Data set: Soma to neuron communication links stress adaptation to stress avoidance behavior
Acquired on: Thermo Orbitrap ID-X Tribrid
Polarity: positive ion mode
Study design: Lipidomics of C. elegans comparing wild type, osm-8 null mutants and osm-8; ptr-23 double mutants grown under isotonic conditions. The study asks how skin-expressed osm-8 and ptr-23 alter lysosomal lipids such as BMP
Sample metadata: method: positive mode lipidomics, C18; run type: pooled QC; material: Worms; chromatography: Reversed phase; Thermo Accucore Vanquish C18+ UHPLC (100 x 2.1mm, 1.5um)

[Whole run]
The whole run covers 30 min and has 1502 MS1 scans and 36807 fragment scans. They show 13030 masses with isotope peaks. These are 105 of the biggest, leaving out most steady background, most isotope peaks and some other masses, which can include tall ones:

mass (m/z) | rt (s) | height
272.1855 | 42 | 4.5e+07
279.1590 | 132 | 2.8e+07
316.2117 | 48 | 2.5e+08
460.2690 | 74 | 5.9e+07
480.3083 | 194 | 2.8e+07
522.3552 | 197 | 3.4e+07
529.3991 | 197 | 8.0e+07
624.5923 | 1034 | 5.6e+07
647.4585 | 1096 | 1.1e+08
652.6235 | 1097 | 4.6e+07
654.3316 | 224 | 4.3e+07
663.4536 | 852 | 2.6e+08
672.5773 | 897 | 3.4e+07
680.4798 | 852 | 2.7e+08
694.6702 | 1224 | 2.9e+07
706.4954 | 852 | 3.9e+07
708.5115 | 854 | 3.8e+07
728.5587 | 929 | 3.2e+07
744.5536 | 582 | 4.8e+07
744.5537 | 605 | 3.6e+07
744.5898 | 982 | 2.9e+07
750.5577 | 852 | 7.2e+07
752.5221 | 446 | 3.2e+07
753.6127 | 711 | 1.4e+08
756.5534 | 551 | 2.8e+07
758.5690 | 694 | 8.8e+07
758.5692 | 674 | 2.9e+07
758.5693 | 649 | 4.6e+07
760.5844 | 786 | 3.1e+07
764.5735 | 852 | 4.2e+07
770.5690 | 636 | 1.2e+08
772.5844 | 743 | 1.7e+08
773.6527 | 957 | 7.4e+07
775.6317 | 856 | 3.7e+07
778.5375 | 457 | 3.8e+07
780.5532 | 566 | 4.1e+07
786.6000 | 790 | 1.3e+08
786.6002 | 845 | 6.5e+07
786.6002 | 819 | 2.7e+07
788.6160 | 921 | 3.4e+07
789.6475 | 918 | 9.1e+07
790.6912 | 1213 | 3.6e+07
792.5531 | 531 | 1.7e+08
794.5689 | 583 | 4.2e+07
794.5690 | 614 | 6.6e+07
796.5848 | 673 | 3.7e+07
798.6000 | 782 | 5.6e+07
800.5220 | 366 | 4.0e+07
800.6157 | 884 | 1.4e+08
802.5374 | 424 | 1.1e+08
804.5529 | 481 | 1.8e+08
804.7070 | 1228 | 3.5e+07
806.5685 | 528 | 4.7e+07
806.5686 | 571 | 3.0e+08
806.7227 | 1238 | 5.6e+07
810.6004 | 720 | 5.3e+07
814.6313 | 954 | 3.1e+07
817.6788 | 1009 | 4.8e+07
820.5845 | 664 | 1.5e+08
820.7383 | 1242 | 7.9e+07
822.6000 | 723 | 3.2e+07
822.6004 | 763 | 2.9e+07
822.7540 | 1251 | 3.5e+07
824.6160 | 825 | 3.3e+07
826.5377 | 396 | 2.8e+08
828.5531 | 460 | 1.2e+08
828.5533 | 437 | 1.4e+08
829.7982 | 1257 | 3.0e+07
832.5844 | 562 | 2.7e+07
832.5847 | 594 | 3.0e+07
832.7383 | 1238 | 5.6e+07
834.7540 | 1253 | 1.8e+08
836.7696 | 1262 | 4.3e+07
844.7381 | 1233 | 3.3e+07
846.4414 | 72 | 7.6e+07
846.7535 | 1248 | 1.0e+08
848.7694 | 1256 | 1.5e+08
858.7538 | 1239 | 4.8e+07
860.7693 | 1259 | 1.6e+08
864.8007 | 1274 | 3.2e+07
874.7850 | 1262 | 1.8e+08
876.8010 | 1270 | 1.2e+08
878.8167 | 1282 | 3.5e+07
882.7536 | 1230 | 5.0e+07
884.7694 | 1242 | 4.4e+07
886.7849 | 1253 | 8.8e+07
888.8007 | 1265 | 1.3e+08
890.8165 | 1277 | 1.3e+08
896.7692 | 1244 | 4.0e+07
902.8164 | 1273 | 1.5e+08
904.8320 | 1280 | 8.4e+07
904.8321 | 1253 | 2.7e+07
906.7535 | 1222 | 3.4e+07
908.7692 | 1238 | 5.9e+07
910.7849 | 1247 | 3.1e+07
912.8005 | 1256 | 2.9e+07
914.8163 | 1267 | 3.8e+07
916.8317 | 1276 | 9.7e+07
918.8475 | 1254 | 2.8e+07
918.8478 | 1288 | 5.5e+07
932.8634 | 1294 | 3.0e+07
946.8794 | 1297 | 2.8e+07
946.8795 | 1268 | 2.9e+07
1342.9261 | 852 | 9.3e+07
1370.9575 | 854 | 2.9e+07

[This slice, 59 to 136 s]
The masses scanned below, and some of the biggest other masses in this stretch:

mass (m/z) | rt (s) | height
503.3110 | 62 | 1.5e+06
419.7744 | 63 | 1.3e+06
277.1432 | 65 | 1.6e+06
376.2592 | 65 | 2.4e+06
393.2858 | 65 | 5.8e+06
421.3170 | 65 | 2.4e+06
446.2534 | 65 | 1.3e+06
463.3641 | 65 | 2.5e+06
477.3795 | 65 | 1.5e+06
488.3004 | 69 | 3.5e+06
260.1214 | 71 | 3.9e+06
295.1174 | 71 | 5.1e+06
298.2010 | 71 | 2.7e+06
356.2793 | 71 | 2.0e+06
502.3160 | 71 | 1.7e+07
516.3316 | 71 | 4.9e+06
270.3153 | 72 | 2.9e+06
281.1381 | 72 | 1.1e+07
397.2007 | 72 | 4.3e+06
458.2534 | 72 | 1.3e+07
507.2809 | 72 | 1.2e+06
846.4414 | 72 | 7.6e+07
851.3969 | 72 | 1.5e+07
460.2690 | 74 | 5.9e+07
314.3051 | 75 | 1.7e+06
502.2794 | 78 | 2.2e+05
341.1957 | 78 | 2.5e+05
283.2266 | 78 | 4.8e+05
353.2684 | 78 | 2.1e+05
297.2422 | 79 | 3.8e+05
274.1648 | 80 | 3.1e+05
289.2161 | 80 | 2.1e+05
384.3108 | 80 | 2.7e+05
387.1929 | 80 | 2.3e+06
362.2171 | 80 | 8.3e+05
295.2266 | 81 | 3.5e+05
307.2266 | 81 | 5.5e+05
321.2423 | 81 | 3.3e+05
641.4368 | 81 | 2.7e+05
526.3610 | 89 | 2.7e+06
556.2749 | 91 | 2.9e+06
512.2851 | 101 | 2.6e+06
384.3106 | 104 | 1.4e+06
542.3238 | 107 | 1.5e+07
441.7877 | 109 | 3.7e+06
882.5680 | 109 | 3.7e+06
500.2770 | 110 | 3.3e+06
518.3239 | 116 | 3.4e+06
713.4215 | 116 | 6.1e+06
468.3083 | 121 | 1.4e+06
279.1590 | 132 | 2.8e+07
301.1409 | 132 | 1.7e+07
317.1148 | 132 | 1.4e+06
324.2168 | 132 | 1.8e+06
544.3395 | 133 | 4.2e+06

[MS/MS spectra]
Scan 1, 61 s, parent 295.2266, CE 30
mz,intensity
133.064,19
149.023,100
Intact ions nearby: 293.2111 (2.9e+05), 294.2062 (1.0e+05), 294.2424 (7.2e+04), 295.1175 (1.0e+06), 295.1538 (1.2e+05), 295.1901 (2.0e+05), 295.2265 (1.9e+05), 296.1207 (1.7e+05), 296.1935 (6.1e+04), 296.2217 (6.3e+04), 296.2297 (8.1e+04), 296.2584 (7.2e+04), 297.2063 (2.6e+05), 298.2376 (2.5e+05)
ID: Tentative composition C18H31O3+. The spectrum may be mixed.

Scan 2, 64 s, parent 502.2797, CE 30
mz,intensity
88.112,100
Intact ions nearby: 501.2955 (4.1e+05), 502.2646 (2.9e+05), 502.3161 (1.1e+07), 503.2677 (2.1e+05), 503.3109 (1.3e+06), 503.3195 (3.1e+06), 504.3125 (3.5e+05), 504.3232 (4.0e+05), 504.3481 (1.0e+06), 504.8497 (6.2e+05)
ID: Formula candidates: C28H40NO7+ 0.76. Small ions: 88.112 C5H14N+. The spectrum may be mixed.

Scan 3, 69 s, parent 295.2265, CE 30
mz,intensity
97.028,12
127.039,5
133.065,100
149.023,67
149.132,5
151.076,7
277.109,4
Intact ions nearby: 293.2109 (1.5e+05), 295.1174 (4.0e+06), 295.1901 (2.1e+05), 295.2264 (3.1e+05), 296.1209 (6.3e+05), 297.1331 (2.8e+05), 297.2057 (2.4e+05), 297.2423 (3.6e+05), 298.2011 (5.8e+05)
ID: Likely formula C18H30O3 ([M+H]+, ion C18H31O3+). The spectrum may be mixed.
Peak formulas, by exact mass: 151.076 C9H11O2+ (loss of C9H20O) | 149.132 C11H17+ (loss of C7H14O3) | 133.065 C9H9O+ | 127.039 C6H7O3+ (loss of C12H24) | 97.028 C5H5O2+ (loss of C13H26O)

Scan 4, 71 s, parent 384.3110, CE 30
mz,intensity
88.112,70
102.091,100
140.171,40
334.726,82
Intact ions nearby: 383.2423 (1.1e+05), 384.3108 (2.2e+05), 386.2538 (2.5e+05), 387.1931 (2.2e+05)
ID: Tentative composition C22H42NO4+.
Peak formulas, by exact mass: 102.091 C5H12NO+ | 88.112 C5H14N+

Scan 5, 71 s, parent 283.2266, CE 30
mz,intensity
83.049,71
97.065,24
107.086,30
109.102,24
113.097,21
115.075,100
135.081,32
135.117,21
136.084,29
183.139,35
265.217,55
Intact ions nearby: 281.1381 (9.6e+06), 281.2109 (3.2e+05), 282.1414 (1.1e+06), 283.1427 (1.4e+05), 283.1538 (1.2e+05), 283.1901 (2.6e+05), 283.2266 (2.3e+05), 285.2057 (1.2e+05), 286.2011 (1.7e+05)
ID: Tentative composition C17H31O3+. The spectrum may be mixed.
Peak formulas, by exact mass: 135.117 C10H15+ (loss of C7H16O3) | 135.081 C9H11O+ | 115.075 C6H11O2+ (loss of C11H20O) | 113.097 C7H13O+ (loss of C10H18O2) | 109.102 C8H13+ (loss of C9H18O3) | 107.086 C8H11+ (loss of C9H20O3) | 97.065 C6H9O+ (loss of C11H22O2) | 83.049 C5H7O+

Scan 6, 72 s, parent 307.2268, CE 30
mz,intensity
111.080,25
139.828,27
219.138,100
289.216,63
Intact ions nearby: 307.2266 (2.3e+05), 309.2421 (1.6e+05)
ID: Likely formula C19H30O3 ([M+H]+, ion C19H31O3+).
Peak formulas, by exact mass: 289.216 C19H29O2+ (loss of H2O) | 219.138 C14H19O2+ (loss of C5H12O) | 111.080 C7H11O+ (loss of C12H20O2)

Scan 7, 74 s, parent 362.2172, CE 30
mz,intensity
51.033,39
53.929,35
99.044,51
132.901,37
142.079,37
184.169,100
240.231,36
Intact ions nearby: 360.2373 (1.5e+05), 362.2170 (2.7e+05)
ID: Tentative composition C17H32NO7+. This scan alone may not settle the call.
Peak formulas, by exact mass: 240.231 C15H30NO+ (loss of C2H2O6) | 184.169 C11H22NO+ (loss of C6H10O6) | 99.044 C5H7O2+

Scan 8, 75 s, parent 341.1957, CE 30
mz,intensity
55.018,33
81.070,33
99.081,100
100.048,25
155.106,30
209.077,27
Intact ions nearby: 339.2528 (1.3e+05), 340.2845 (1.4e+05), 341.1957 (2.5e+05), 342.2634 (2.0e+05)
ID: Tentative composition C18H29O6+.
Structure candidates for C18H28O6 [M+H]+, most likely first: C=CC(=O)OCC1(CC)COC(C(C)(CC)COC(=O)C=C)OC1 (0.42) | C=CC(=O)OCCC1(CC)COC(C(C)(C)COC(=O)C=C)OC1 (0.04) | something else (0.54)
Peak formulas, by exact mass: 155.106 C9H15O2+ (loss of C9H14O4) | 99.081 C6H11O+ | 81.070 C6H9+ | 55.018 C3H3O+

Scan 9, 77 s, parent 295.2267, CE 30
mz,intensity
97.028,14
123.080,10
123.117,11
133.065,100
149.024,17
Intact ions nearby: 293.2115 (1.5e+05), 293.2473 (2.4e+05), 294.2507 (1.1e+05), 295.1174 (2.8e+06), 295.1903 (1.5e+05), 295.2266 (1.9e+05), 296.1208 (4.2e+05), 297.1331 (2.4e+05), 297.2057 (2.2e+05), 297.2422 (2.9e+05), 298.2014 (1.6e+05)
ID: Composition C18H31O3+; not identified further.
Peak formulas, by exact mass: 133.065 C9H9O+ | 123.117 C9H15+ (loss of C9H16O3) | 123.080 C8H11O+ (loss of C10H20O2) | 97.028 C5H5O2+ (loss of C13H26O)

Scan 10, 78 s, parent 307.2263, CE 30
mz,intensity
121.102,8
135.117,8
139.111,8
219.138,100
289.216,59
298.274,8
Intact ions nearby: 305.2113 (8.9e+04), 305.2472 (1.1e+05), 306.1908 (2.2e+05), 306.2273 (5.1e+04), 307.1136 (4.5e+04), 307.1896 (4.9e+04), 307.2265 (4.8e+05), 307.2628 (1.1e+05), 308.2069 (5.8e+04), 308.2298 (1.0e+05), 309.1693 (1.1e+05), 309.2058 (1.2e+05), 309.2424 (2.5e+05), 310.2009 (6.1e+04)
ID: Likely formula C19H30O3 ([M+H]+, ion C19H31O3+).
Peak formulas, by exact mass: 289.216 C19H29O2+ (loss of H2O) | 219.138 C14H19O2+ (loss of C5H12O) | 139.111 C9H15O+ (loss of C10H16O2) | 135.117 C10H15+ (loss of C9H16O3)

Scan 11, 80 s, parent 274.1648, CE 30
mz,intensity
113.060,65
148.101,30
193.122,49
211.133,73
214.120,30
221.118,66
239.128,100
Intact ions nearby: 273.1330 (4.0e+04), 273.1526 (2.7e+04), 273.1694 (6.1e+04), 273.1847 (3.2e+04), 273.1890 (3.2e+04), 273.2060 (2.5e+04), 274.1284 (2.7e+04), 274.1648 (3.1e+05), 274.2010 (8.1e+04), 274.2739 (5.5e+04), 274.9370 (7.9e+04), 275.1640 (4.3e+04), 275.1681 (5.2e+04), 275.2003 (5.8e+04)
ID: Likely formula C13H20O5 ([M+NH4]+, ion C13H24NO5+).
Peak formulas, by exact mass: 239.128 C13H19O4+ (loss of H2O + NH3) | 221.118 C13H17O3+ (loss of 2 H2O + NH3) | 211.133 C12H19O3+ (loss of CH5NO2) | 193.122 C12H17O2+ | 113.060 C6H9O2+ (loss of C7H15NO3)

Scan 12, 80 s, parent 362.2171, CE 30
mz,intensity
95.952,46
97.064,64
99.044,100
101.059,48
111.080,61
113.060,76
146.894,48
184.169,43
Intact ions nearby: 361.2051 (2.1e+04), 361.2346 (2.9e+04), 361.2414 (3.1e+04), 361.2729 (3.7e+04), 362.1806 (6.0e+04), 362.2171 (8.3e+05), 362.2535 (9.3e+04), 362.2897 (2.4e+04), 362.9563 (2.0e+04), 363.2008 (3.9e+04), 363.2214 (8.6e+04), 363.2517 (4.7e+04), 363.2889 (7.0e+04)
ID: Composition C17H32NO7+; not identified further.
Peak formulas, by exact mass: 184.169 C11H22NO+ (loss of C6H10O6) | 113.060 C6H9O2+ | 111.080 C7H11O+ | 101.059 C5H9O2+ | 99.044 C5H7O2+ | 97.064 C6H9O+

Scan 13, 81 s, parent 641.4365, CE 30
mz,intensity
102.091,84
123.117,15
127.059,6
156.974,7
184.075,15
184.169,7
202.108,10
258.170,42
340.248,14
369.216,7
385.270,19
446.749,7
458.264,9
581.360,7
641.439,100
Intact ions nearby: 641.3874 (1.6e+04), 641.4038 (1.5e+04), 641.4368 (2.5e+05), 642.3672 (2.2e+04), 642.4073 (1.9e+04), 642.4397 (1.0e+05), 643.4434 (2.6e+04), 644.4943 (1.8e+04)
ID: Small ions: 123.117 C9H15+, 102.091 C5H12NO+.

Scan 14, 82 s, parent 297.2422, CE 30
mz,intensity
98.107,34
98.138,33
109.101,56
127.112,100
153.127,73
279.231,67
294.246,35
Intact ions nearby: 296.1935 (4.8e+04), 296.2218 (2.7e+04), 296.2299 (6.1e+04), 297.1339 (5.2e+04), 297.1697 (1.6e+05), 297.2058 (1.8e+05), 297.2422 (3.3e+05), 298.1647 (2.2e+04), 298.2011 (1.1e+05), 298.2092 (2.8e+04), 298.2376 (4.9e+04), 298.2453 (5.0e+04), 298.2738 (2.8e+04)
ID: Composition C18H33O3+; not identified further.
Structure candidates for C18H32O3 [M+H]+, most likely first: CCCCCCCC(=O)OC1CC2CCC1(C)OC2(C)C (0.15) | something else (0.85)
Peak formulas, by exact mass: 279.231 C18H31O2+ (loss of H2O) | 153.127 C10H17O+ (loss of C8H16O2) | 127.112 C8H15O+ (loss of C10H18O2) | 109.101 C8H13+ (loss of C10H20O3)

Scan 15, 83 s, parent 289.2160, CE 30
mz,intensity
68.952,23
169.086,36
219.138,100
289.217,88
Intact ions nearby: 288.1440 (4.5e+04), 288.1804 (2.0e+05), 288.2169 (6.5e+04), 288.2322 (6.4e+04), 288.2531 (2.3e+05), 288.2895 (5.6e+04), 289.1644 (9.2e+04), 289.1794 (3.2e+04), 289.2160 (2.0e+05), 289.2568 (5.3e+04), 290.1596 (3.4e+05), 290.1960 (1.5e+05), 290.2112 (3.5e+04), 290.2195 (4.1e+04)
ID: Appears at about the same time as scan 6, which has this ion among its fragments, so it may be a piece formed before the scan. Going by this scan only: Tentative composition C19H29O2+. The spectrum may be mixed.
Peak formulas, by exact mass: 289.217 C19H29O2+ (precursor) | 219.138 C14H19O2+ (loss of C5H10)

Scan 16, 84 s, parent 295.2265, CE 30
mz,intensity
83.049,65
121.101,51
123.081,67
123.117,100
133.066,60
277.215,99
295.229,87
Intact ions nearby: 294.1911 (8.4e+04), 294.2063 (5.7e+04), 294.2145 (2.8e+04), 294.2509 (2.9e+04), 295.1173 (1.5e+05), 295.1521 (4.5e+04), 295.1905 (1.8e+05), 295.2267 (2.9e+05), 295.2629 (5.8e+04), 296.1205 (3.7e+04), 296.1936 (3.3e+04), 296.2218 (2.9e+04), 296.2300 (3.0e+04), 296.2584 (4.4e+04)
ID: Composition C18H31O3+; not identified further.
Peak formulas, by exact mass: 295.229 C18H31O3+ (precursor) | 277.215 C18H29O2+ (loss of H2O) | 123.117 C9H15+ (loss of C9H16O3) | 123.081 C8H11O+ (loss of C10H20O2) | 121.101 C9H13+ (loss of C9H18O3) | 83.049 C5H7O+

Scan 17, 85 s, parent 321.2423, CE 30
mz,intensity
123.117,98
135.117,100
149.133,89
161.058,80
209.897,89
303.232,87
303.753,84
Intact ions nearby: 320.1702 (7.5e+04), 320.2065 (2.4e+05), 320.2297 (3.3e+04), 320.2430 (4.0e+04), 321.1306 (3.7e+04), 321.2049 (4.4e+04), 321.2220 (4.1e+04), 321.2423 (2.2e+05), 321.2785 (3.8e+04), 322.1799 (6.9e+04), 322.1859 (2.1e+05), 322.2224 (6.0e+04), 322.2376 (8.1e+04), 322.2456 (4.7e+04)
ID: Composition C20H33O3+; not identified further. Class: Prenol lipids.
Peak formulas, by exact mass: 303.232 C20H31O2+ (loss of H2O) | 149.133 C11H17+ (loss of C9H16O3) | 135.117 C10H15+ (loss of C10H18O3) | 123.117 C9H15+ (loss of C11H18O3)

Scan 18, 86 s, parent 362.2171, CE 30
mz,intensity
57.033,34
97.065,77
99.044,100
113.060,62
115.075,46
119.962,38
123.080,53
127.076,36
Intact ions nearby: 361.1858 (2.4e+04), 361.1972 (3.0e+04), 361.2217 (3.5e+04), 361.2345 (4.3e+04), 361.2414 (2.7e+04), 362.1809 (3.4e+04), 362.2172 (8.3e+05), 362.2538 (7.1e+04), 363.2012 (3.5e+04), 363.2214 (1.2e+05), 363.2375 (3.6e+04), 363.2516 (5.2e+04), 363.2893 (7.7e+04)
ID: Composition C17H32NO7+; not identified further.
Structure candidates for C17H28O7 [M+NH4]+, most likely first: [6-oxo-6-(2-prop-2-enoyloxyethoxy)hexyl] 6-hydroxyhexanoate, C=CC(=O)OCCOC(=O)CCCCCOC(=O)CCCCCO (0.11) | C=CC(=O)OCCCOC(C1COC(C)(C)O1)C1COC(C)(C)O1 (0.04) | something else (0.85)
Peak formulas, by exact mass: 123.080 C8H11O+ | 115.075 C6H11O2+ | 113.060 C6H9O2+ | 99.044 C5H7O2+ | 97.065 C6H9O+ | 57.033 C3H5O+

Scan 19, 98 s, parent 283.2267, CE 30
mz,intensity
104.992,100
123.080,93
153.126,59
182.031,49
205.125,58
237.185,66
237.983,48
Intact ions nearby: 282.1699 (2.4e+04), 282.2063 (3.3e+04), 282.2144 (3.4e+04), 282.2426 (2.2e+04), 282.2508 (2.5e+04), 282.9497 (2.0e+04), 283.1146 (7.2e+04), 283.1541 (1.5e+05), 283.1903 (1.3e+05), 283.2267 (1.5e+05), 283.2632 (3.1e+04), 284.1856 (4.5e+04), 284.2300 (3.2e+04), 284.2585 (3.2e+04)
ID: Tentative composition C17H31O3+. This scan alone may not settle the call. The spectrum may be mixed.

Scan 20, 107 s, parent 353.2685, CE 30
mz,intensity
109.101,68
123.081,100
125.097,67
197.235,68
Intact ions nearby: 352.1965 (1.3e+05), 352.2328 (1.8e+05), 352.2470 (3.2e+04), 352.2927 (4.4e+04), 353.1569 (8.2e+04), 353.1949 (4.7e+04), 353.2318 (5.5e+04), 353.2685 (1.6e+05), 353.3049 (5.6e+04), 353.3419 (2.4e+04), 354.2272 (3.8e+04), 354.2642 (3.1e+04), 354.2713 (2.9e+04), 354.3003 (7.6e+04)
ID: Composition C21H37O4+; not identified further.
Structure candidates for C21H36O4 [M+H]+, most likely first: Montanol, CC(=CC(=O)C(C)CCCC1(C)OCC(=CCO)CCC1O)C(C)C (0.12) | CCC=CC(CC)CC(C)CC1(CC)C=C(CC)C(CC(=O)O)OO1 (0.07) | CC(=CC(=O)C(C)CCCC1(C)OCCCC(=CCO)C1O)C(C)C (0.06) | CC12CCC(COCCCCCOCC3CCC4(C)OC4C3)CC1O2 (0.05) | something else (0.70)
Peak formulas, by exact mass: 123.081 C8H11O+ | 109.101 C8H13+

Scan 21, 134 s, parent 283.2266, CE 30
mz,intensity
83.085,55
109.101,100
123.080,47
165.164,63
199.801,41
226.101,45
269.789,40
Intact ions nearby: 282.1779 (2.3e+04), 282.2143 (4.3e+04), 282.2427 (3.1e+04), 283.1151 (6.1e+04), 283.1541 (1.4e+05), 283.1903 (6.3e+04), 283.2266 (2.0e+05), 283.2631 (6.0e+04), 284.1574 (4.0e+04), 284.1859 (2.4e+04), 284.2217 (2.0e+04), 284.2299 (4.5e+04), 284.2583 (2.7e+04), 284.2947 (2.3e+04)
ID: Tentative composition C17H31O3+. The spectrum may be mixed.
Structure candidates for C17H30O3 [M+H]+, most likely first: CCOC(=O)C1OC1(C)CCCC(C)CCC=C(C)C (0.10) | CC=CCCC(C)=CCCC(C)OC(=O)OCC(C)C (0.05) | 4-cyclohexyloxy-5-heptyloxolan-2-one, CCCCCCCC1OC(=O)CC1OC1CCCCC1 (0.04) | [(4E)-5,9-dimethyldeca-4,8-dienyl] 2-methylpropyl carbonate, CC(C)=CCCC(C)=CCCCOC(=O)OCC(C)C (0.04) | something else (0.77)
Peak formulas, by exact mass: 165.164 C12H21+ (loss of C5H10O3) | 123.080 C8H11O+ (loss of C9H20O2) | 109.101 C8H13+ (loss of C9H18O3) | 83.085 C6H11+

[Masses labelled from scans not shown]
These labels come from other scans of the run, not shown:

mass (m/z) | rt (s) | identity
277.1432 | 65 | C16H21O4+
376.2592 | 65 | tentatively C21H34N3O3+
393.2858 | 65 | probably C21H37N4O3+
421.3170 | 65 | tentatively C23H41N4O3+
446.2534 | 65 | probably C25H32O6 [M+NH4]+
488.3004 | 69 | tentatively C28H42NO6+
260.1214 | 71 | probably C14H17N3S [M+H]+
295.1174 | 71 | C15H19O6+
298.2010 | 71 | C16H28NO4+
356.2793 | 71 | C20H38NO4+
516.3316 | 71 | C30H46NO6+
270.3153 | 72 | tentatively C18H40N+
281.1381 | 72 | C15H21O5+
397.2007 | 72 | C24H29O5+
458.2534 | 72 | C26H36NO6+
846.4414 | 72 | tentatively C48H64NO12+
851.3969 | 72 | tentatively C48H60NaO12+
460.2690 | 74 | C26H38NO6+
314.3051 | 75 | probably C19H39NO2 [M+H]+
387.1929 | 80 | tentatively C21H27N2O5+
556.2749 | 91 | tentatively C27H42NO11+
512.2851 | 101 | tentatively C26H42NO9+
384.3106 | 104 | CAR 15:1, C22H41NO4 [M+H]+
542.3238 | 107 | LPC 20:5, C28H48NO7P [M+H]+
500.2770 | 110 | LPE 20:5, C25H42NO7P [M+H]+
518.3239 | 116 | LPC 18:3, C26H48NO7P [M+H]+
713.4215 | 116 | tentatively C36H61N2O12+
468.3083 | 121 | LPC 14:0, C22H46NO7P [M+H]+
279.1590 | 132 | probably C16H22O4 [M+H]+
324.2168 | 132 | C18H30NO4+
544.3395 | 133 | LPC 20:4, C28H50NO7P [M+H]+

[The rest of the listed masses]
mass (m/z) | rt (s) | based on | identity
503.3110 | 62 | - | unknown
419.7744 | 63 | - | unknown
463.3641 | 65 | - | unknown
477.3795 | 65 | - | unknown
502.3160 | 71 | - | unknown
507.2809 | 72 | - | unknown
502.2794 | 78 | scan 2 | unknown
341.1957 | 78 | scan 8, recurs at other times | tentatively C18H29O6+ (perhaps background, or a peak's tail)
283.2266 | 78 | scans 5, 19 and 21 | tentatively C17H31O3+ (the spectrum may be mixed)
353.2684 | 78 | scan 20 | C21H37O4+
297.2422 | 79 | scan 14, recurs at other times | C18H33O3+ (perhaps background, or a peak's tail)
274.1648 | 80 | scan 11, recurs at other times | probably C13H20O5 [M+NH4]+ (perhaps background, or a peak's tail)
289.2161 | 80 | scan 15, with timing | C19H29O2+, probably an in-source fragment of the molecule that gives 307.2266 (C19H30O3)
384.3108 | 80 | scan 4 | tentatively C22H42NO4+
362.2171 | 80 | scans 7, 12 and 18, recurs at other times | tentatively C17H32NO7+ (perhaps background, or a peak's tail)
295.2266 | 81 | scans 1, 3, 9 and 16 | probably C18H30O3 [M+H]+ (the spectrum may be mixed)
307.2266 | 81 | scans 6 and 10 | probably C19H30O3 [M+H]+
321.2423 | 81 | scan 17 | C20H33O3+
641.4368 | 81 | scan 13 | unknown
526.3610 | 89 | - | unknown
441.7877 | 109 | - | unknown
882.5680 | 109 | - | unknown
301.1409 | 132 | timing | probably [M+Na]+ of the molecule that gives 279.1590 (C16H22O4)
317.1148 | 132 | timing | probably [M+K]+ of the molecule that gives 279.1590 (C16H22O4)

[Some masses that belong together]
- At 81 s, 2 masses probably come from one molecule, C19H30O3: 307.2266 [M+H]+ and 289.2161 fragment.
- At 132 s, 3 masses probably come from one molecule, C16H22O4: 279.1590 [M+H]+, 301.1409 [M+Na]+ and 317.1148 [M+K]+.